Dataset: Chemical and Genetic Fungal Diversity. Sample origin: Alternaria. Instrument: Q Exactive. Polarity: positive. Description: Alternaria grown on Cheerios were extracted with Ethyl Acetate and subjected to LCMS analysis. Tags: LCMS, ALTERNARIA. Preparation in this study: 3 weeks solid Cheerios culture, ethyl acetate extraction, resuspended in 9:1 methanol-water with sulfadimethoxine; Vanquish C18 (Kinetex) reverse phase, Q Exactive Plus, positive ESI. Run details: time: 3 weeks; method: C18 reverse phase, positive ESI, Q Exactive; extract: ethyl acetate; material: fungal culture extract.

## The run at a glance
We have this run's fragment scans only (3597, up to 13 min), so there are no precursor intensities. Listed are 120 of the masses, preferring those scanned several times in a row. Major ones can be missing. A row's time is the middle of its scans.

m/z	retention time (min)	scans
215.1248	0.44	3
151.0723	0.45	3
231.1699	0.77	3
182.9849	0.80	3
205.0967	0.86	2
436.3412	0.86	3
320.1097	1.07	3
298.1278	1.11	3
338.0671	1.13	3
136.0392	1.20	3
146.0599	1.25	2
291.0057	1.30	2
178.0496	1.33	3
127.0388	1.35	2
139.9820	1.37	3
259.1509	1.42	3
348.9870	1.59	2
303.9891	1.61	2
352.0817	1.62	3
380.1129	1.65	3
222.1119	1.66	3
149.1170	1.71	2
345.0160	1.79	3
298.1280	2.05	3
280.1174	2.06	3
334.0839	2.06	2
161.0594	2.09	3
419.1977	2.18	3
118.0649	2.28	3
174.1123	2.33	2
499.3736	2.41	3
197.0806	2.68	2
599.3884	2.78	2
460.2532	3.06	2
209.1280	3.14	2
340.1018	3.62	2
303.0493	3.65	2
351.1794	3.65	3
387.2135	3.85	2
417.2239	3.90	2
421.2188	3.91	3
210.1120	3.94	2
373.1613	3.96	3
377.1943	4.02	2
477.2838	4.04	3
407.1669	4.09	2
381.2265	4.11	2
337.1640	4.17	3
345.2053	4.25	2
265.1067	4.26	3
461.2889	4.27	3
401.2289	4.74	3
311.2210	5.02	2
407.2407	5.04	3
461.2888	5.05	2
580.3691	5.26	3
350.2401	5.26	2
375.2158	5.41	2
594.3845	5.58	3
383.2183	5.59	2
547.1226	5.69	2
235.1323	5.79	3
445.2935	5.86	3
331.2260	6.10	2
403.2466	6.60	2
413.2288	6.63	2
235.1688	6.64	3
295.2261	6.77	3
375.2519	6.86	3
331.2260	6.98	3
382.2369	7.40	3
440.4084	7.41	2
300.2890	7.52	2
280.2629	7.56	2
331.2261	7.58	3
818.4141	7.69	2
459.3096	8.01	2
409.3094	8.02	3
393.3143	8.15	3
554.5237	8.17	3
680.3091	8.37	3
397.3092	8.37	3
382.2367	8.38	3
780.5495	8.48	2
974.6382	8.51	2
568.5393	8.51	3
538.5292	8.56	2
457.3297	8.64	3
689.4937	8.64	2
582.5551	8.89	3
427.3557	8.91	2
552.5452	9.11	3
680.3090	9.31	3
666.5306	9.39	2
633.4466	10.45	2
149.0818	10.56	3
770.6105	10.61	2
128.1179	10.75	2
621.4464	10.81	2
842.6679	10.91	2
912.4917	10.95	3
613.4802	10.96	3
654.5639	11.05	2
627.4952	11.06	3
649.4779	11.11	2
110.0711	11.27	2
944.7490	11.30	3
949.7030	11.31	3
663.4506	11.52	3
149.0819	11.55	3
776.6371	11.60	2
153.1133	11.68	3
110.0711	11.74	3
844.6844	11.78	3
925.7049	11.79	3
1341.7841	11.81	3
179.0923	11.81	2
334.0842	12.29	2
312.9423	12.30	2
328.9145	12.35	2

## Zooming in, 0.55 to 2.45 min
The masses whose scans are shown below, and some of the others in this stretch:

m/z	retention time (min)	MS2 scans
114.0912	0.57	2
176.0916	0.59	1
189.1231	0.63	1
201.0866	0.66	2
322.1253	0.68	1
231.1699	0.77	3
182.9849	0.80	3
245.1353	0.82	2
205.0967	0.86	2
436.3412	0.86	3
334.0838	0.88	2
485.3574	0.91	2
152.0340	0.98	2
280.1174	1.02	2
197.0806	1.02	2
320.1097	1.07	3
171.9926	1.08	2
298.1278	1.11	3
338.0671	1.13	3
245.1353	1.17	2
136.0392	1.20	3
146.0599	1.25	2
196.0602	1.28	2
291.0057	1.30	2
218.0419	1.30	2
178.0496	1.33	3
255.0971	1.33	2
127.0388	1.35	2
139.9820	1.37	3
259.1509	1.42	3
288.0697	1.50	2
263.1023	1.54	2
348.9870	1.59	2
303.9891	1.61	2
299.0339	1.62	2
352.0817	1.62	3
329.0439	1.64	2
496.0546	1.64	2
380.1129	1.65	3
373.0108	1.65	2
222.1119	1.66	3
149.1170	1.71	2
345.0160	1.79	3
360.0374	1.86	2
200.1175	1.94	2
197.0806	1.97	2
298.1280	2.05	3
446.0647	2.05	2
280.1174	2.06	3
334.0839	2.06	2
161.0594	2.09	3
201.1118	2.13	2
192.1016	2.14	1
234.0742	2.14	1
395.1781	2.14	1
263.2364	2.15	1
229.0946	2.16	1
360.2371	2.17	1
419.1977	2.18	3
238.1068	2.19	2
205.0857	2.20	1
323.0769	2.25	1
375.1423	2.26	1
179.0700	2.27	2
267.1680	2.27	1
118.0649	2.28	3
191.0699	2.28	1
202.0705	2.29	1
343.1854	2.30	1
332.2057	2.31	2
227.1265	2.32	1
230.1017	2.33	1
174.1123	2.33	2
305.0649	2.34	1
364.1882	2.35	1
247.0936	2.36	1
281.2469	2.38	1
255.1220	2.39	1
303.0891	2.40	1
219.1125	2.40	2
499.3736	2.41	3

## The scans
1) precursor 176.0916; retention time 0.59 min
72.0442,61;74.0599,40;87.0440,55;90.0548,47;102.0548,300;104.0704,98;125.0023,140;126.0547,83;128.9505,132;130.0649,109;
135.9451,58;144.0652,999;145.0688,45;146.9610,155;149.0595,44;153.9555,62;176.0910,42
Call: Likely formula C7H13NO4 ([M+H]+, ion C7H14NO4+).
Assigned peaks: 72.0442 C3H6NO+; 74.0599 C3H8NO+; 87.0440 C4H7O2+ loss of C3H7NO2; 90.0548 C3H8NO2+ loss of C4H6O2; 102.0548 C4H8NO2+ loss of C3H6O2; 104.0704 C4H10NO2+ loss of C3H4O2; 126.0547 C6H8NO2+; 144.0652 C6H10NO3+ loss of CH4O; 176.0910 C7H14NO4+ (precursor)

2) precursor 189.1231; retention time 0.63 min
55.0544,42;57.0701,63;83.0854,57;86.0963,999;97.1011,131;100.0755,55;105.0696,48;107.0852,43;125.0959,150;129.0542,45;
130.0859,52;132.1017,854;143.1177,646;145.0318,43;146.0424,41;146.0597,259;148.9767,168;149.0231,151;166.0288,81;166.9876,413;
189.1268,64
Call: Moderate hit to Gly-Leu, CC(C)CC(NC(=O)CN)C(=O)O; C8H16N2O3 as [M+H]+. The formula is firmer than the structure. Alternative with the same formula: Gly-Ile (CCC(C)C(N=C(O)CN)C(=O)O). Compound class: Organic acids and derivatives / Carboxylic acids and derivatives.
Assigned peaks: 86.0963 C5H12N+; 132.1017 C6H14NO2+ loss of C2H3NO; 143.1177 C7H15N2O+ loss of CH2O2

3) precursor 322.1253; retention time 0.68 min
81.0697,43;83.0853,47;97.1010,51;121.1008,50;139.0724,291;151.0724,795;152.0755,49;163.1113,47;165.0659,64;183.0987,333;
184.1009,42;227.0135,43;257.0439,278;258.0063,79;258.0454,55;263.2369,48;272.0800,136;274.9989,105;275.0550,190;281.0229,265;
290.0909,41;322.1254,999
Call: The ion is C14H21NNaO6+. This ion alone may not settle the call.
Assigned peaks: 81.0697 C6H9+; 83.0853 C6H11+; 97.1010 C7H13+; 139.0724 C6H12NaO2+; 151.0724 C7H12NaO2+; 163.1113 C11H15O+; 183.0987 C8H16NaO3+; 322.1254 C14H21NNaO6+ (precursor)

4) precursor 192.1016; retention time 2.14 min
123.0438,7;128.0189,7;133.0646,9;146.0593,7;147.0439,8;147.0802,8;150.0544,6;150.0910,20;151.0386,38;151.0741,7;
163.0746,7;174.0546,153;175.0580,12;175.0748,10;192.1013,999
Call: The ion is C11H14NO2+. This scan alone may not settle the call.

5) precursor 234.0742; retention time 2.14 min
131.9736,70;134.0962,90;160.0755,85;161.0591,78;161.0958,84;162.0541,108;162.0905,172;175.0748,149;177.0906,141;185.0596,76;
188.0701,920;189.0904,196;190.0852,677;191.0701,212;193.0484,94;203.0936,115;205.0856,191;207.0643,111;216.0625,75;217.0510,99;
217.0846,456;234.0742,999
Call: Neutral losses: HCN to 207.0643, CO2 to 190.0852. Small ions: 162.0905 C10H12NO+, 134.0962 C9H12N+.

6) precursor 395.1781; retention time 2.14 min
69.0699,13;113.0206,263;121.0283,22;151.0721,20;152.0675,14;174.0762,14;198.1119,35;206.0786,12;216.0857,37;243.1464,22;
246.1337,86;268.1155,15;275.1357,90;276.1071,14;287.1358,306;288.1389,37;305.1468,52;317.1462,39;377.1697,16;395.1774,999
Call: Tentative composition C17H28N2NaO7+.
Assigned peaks: 69.0699 C5H9+; 113.0206 C3H6NaO3+; 121.0283 C7H5O2+; 151.0721 C7H12NaO2+; 152.0675 C6H11NNaO2+; 174.0762 C7H12NO4+; 198.1119 C10H16NO3+; 206.0786 C9H13NNaO3+; 216.0857 C9H14NO5+; 243.1464 C13H20N2NaO+; 246.1337 C11H20NO5+; 268.1155 C11H19NNaO5+; 275.1357 C13H20N2NaO3+; 276.1071 C11H18NO7+; 287.1358 C14H20N2NaO3+; 305.1468 C14H22N2NaO4+ loss of C3H6O3; 317.1462 C15H22N2NaO4+ loss of C2H6O3; 395.1774 C17H28N2NaO7+ (precursor)

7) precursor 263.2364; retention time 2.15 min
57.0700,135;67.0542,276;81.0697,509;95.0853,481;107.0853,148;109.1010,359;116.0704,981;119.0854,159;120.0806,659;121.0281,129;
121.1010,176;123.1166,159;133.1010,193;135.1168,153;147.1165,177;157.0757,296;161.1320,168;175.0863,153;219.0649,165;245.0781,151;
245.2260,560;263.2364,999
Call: Neutral losses: H2O to 245.2260. Small ions: 161.1320 C12H17+, 147.1165 C11H15+, 135.1168 C10H15+, 133.1010 C10H13+, 123.1166 C9H15+, 119.0854 C9H11+, 109.1010 C8H13+, 107.0853 C8H11+, 95.0853 C7H11+, 81.0697 C6H9+, 67.0542 C5H7+, 57.0700 C4H9+.

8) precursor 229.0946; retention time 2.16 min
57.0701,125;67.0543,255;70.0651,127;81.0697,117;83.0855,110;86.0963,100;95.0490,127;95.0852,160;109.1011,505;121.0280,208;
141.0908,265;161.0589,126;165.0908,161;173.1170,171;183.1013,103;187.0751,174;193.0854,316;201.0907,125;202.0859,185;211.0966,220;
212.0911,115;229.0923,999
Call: Small ions: 165.0908 C10H13O2+, 109.1011 C8H13+, 95.0852 C7H11+, 95.0490 C6H7O+, 86.0963 C5H12N+, 83.0855 C6H11+, 81.0697 C6H9+, 70.0651 C4H8N+, 67.0543 C5H7+, 57.0701 C4H9+. Often a marker: 86.0963 (leucine or isoleucine immonium), 70.0651 (proline immonium); isomers are possible.

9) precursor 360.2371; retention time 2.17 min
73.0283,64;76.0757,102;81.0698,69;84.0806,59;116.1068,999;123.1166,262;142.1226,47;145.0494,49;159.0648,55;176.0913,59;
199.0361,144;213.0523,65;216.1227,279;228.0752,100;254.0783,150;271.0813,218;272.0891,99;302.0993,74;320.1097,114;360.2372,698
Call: Tentative composition C18H34NO6+.
Assigned peaks: 73.0283 C3H5O2+; 76.0757 C3H10NO+; 81.0698 C6H9+; 84.0806 C5H10N+; 116.1068 C6H14NO+; 123.1166 C9H15+; 142.1226 C8H16NO+; 145.0494 C6H9O4+; 159.0648 C7H11O4+; 176.0913 C7H14NO4+; 216.1227 C10H18NO4+; 360.2372 C18H34NO6+ (precursor)

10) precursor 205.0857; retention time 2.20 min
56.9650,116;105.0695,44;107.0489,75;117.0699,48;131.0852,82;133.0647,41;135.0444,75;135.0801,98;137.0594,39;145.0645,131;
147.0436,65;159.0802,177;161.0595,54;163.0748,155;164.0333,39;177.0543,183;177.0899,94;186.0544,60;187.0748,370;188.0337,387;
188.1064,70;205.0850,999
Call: The ion is C12H13O3+.
Assigned peaks: 105.0695 C8H9+; 107.0489 C7H7O+ loss of C5H6O2; 117.0699 C9H9+ loss of C3H4O3; 131.0852 C10H11+ loss of C2H2O3; 133.0647 C9H9O+ loss of C3H4O2; 135.0444 C8H7O2+ loss of C4H6O; 135.0801 C9H11O+ loss of C3H2O2; 137.0594 C8H9O2+ loss of C4H4O; 145.0645 C10H9O+ loss of C2H4O2; 147.0436 C9H7O2+ loss of C3H6O; 159.0802 C11H11O+ loss of CH2O2; 161.0595 C10H9O2+ loss of C2H4O; 163.0748 C10H11O2+ loss of C2H2O; 177.0543 C10H9O3+ loss of C2H4; 177.0899 C11H13O2+ loss of CO; 187.0748 C12H11O2+ loss of H2O; 205.0850 C12H13O3+ (precursor)

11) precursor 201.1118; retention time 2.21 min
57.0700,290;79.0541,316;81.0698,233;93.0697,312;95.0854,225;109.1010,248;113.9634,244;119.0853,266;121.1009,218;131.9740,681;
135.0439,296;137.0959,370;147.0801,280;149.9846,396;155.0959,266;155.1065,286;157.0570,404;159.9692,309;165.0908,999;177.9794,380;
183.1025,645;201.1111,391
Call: Likely formula C10H16O4 ([M+H]+, ion C10H17O4+).

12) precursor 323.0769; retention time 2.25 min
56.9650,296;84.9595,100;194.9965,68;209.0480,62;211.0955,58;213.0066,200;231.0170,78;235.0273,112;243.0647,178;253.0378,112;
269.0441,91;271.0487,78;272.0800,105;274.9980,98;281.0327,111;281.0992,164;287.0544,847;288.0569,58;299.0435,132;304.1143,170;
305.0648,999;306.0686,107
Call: Likely metal adduct ion.

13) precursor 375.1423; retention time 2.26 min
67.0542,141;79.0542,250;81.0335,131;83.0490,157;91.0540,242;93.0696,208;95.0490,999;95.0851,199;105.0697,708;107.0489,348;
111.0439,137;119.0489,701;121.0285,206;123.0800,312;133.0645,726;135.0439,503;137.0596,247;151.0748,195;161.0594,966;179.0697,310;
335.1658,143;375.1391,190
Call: Tentative composition C20H23O7+.
Assigned peaks: 67.0542 C5H7+; 79.0542 C6H7+; 81.0335 C5H5O+; 83.0490 C5H7O+; 91.0540 C7H7+; 93.0696 C7H9+; 95.0490 C6H7O+; 95.0851 C7H11+; 105.0697 C8H9+; 107.0489 C7H7O+; 111.0439 C6H7O2+; 119.0489 C8H7O+; 121.0285 C7H5O2+; 123.0800 C8H11O+; 133.0645 C9H9O+; 135.0439 C8H7O2+; 137.0596 C8H9O2+; 151.0748 C9H11O2+; 161.0594 C10H9O2+; 179.0697 C10H11O3+; 375.1391 C20H23O7+ (precursor)

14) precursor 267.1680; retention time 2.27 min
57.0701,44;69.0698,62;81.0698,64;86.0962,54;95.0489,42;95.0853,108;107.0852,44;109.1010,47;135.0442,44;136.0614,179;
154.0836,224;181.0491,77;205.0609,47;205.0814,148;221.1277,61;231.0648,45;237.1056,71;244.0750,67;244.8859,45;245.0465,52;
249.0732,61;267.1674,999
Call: Tentative composition C12H24N2NaO3+. This ion alone may not settle the call.

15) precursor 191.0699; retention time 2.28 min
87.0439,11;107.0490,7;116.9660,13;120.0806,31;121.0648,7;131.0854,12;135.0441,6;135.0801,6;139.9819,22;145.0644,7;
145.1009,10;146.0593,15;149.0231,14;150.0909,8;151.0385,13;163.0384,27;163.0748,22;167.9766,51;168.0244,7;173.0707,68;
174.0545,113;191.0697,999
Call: Likely calcium adduct ion: CaC5H15N2O3+.

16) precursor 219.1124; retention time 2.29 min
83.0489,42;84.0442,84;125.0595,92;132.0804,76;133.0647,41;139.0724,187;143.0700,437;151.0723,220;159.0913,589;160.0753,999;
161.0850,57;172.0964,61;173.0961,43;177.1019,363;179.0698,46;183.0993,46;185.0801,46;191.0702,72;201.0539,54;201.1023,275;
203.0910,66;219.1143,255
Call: Likely formula C12H14N2O2 ([M+H]+, ion C12H15N2O2+). Likely class: Indoles and derivatives.
Assigned peaks: 83.0489 C5H7O+; 84.0442 C4H6NO+; 125.0595 C7H9O2+ loss of C5H6N2; 132.0804 C9H10N+ loss of C3H5NO2; 133.0647 C9H9O+ loss of C3H6N2O; 159.0913 C10H11N2+ loss of C2H4O2; 160.0753 C10H10NO+ loss of C2H5NO; 177.1019 C10H13N2O+ loss of C2H2O; 201.1023 C12H13N2O+ loss of H2O; 219.1143 C12H15N2O2+ (precursor)

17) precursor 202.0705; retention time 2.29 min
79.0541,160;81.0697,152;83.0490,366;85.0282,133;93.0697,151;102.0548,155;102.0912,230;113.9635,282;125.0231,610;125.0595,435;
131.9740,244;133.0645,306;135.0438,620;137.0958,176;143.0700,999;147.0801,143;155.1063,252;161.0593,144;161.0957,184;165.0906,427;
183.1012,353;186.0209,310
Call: Tentative composition C8H12NO5+. This scan alone may not settle the call.

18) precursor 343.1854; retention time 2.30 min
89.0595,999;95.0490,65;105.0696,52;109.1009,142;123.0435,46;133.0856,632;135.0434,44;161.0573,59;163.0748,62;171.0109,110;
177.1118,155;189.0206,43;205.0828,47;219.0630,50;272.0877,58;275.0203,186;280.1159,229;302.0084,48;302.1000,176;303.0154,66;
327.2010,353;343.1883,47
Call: Tentative composition C16H27N2O6+.
Assigned peaks: 89.0595 C4H9O2+; 95.0490 C6H7O+; 105.0696 C8H9+; 109.1009 C8H13+; 123.0435 C7H7O2+; 133.0856 C6H13O3+; 135.0434 C8H7O2+; 163.0748 C10H11O2+; 177.1118 C8H17O4+; 343.1883 C16H27N2O6+ (precursor)

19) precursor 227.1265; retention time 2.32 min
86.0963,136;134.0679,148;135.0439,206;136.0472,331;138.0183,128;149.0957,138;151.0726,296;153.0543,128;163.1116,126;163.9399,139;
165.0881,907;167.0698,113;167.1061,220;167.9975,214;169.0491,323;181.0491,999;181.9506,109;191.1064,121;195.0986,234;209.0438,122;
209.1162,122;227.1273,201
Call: Neutral losses: H2O to 209.1162, 2 H2O to 191.1064, C2H4O2 to 167.1061, CH2O2 + H2O to 163.1116. Small ions: 169.0491 C8H9O4+, 163.1116 C11H15O+, 153.0543 C8H9O3+, 149.0957 C10H13O+, 86.0963 C5H12N+.

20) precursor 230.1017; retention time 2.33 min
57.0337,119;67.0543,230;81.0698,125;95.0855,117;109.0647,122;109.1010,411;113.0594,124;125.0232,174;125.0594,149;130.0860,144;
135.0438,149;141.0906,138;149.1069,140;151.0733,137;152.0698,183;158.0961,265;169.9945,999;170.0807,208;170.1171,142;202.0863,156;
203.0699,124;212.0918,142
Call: The ion is C10H16NO5+. This scan alone may not settle the call.
Assigned peaks: 57.0337 C3H5O+; 67.0543 C5H7+; 81.0698 C6H9+; 95.0855 C7H11+; 109.0647 C7H9O+; 109.1010 C8H13+; 113.0594 C6H9O2+; 125.0232 C6H5O3+; 125.0594 C7H9O2+; 130.0860 C6H12NO2+; 135.0438 C8H7O2+; 141.0906 C8H13O2+ loss of C2H3NO3; 152.0698 C8H10NO2+ loss of C2H6O3; 170.0807 C8H12NO3+ loss of C2H4O2; 212.0918 C10H14NO4+ loss of H2O

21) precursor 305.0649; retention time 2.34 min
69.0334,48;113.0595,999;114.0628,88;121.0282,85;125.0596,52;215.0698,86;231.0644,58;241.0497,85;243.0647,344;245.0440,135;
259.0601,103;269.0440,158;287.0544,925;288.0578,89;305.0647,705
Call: The ion is C15H13O7+.
Assigned peaks: 69.0334 C4H5O+; 121.0282 C7H5O2+; 125.0596 C7H9O2+; 215.0698 C13H11O3+ loss of C2H2O4; 231.0644 C13H11O4+ loss of C2H2O3; 241.0497 C14H9O4+ loss of CH2O2 + H2O; 243.0647 C14H11O4+ loss of CH2O3; 245.0440 C13H9O5+ loss of C2H4O2; 259.0601 C14H11O5+ loss of CH2O2; 269.0440 C15H9O5+ loss of 2 H2O; 287.0544 C15H11O6+ loss of H2O; 305.0647 C15H13O7+ (precursor)

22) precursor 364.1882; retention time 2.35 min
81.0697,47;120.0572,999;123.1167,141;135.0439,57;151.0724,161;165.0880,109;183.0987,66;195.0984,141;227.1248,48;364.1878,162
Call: Likely formula C17H30ClNO5 ([M+H]+, ion C17H31ClNO5+).
Possible structures for C17H30ClNO5 [M+H]+ (probability): CC1(C)CC(OC(=O)CCC(=O)OCCO)CC(C)(C)N1CCCl (in silico) 0.18; something else 0.82
Assigned peaks: 81.0697 C6H9+; 120.0572 C5H11ClN+; 123.1167 C9H15+; 135.0439 C8H7O2+; 364.1878 C17H31ClNO5+ (precursor)

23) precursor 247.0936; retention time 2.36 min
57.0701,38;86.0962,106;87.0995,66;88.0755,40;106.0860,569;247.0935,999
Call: Small ions: 106.0860 C4H12NO2+, 88.0755 C4H10NO+, 86.0962 C5H12N+, 57.0701 C4H9+. Often a marker: 86.0962 (leucine or isoleucine immonium); isomers are possible.

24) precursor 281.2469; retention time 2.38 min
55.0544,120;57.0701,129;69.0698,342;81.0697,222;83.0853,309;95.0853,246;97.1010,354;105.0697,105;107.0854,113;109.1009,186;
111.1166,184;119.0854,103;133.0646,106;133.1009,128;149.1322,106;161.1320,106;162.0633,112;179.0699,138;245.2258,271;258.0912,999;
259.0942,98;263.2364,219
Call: The ion is C18H33O2+.
Assigned peaks: 55.0544 C4H7+; 57.0701 C4H9+; 69.0698 C5H9+; 81.0697 C6H9+; 83.0853 C6H11+; 95.0853 C7H11+; 97.1010 C7H13+; 105.0697 C8H9+; 107.0854 C8H11+; 109.1009 C8H13+; 111.1166 C8H15+; 119.0854 C9H11+; 133.1009 C10H13+; 149.1322 C11H17+; 245.2258 C18H29+ loss of 2 H2O; 263.2364 C18H31O+ loss of H2O

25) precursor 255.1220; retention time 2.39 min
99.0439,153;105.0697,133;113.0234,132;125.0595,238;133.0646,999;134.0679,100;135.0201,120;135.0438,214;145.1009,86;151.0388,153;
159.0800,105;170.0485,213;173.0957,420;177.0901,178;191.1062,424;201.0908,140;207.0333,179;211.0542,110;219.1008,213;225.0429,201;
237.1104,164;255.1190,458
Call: Tentative composition C13H19O5+.
Assigned peaks: 99.0439 C5H7O2+; 105.0697 C8H9+; 113.0234 C5H5O3+; 125.0595 C7H9O2+; 133.0646 C9H9O+; 135.0438 C8H7O2+; 145.1009 C11H13+; 151.0388 C8H7O3+; 159.0800 C11H11O+; 173.0957 C12H13O+; 177.0901 C11H13O2+ loss of C2H6O3; 191.1062 C12H15O2+ loss of CH2O2 + H2O; 201.0908 C13H13O2+ loss of 3 H2O; 219.1008 C13H15O3+ loss of 2 H2O

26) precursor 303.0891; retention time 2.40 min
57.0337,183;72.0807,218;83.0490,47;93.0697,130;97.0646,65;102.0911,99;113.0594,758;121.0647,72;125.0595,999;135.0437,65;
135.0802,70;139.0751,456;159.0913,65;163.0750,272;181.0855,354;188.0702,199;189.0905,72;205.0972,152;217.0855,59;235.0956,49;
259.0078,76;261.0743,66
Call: Small ions: 159.0913 C10H11N2+, 139.0751 C8H11O2+, 135.0802 C9H11O+, 125.0595 C7H9O2+, 121.0647 C8H9O+, 113.0594 C6H9O2+, 102.0911 C5H12NO+, 97.0646 C6H9O+, 93.0697 C7H9+, 72.0807 C4H10N+, 57.0337 C3H5O+. Tentative formulas, best first: C16H16ClN2O2+, score 0.12.

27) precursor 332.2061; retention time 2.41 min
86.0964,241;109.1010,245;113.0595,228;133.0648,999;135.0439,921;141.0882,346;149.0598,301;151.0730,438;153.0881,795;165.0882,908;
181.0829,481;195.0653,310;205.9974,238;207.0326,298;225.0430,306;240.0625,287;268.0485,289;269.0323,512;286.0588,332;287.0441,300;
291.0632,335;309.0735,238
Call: Tentative composition C16H30NO6+. This scan alone may not settle the call. Much of the strong signal is not assigned to this ion.

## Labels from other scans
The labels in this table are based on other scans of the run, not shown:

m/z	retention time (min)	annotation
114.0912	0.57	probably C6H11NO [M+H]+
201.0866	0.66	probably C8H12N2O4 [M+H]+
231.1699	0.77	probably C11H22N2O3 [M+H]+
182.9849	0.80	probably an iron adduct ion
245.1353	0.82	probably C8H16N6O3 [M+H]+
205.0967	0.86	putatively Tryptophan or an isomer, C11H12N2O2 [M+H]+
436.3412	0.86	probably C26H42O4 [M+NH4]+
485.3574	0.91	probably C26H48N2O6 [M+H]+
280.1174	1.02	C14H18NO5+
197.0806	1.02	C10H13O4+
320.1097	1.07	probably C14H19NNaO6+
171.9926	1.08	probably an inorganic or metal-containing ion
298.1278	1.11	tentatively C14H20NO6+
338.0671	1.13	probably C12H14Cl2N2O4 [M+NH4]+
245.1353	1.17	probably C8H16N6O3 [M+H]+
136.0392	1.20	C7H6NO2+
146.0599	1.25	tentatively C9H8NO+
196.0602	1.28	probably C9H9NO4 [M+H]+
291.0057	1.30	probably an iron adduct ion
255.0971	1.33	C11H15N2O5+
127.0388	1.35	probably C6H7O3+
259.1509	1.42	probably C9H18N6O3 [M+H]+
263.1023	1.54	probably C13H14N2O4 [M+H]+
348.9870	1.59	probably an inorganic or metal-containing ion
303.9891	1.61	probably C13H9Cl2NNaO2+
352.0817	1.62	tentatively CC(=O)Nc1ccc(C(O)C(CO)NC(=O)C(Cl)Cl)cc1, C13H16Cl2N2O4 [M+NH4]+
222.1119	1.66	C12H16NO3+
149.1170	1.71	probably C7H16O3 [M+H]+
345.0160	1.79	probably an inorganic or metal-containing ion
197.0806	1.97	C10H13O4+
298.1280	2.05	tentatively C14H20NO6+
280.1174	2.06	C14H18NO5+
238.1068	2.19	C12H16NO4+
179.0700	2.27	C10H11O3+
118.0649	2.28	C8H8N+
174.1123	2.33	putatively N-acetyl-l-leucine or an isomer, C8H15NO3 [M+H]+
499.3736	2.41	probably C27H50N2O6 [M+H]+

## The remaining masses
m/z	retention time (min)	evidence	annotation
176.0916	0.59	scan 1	probably C7H13NO4 [M+H]+
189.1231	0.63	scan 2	tentatively Gly-Leu or an isomer, C8H16N2O3 [M+H]+
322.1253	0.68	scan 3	probably C14H21NNaO6+
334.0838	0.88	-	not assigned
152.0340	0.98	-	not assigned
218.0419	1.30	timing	probably [M+Na]+ of the molecule that gives 196.0602 (C9H9NO4)
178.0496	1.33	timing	probably [M+H-H2O]+ of the molecule that gives 196.0602 (C9H9NO4)
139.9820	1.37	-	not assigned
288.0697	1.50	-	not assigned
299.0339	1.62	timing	probably [M+H-2H2O]+ of the molecule that gives 352.0817 (tentatively CC(=O)Nc1ccc(C(O)C(CO)NC(=O)C(Cl)Cl)cc1)
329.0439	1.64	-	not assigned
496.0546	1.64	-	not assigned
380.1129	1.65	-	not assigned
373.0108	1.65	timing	probably [M+K]+ of the molecule that gives 352.0817 (tentatively CC(=O)Nc1ccc(C(O)C(CO)NC(=O)C(Cl)Cl)cc1)
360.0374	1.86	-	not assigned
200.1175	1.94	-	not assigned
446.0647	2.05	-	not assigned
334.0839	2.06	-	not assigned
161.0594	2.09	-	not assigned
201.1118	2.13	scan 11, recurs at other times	probably C10H16O4 [M+H]+ (perhaps background, or a peak's tail)
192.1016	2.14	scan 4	probably C11H14NO2+
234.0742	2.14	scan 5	not assigned
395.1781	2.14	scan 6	tentatively C17H28N2NaO7+
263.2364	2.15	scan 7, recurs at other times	not assigned (perhaps background, or a peak's tail)
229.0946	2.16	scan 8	not assigned
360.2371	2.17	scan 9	tentatively C18H34NO6+
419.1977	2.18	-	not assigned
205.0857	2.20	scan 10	C12H13O3+
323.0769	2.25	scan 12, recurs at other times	probably a metal adduct ion (perhaps background, or a peak's tail)
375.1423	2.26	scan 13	tentatively C20H23O7+
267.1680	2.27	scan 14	tentatively C12H24N2NaO3+
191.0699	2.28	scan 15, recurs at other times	probably a calcium adduct ion (perhaps background, or a peak's tail)
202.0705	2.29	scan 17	tentatively C8H12NO5+
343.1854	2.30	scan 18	tentatively C16H27N2O6+
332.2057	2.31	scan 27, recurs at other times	tentatively C16H30NO6+ (the spectrum may be mixed) (perhaps background, or a peak's tail)
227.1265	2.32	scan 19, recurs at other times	not assigned (perhaps background, or a peak's tail)
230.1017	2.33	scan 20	probably C10H16NO5+
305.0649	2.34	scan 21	C15H13O7+
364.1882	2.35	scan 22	probably C17H30ClNO5 [M+H]+
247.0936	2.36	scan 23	not assigned
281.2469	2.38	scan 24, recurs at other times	C18H33O2+ (perhaps background, or a peak's tail)
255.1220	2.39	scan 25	tentatively C13H19O5+
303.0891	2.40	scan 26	not assigned
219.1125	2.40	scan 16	probably C12H14N2O2 [M+H]+

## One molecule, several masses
- At 1.28 min, 3 masses probably come from one molecule, C9H9NO4: 196.0602 [M+H]+, 218.0419 [M+Na]+ and 178.0496 [M+H-H2O]+.
- At 1.62 min, 3 masses probably come from one molecule, tentatively CC(=O)Nc1ccc(C(O)C(CO)NC(=O)C(Cl)Cl)cc1 (C13H16Cl2N2O4): 352.0817 [M+NH4]+, 373.0108 [M+K]+ and 299.0339 [M+H-2H2O]+.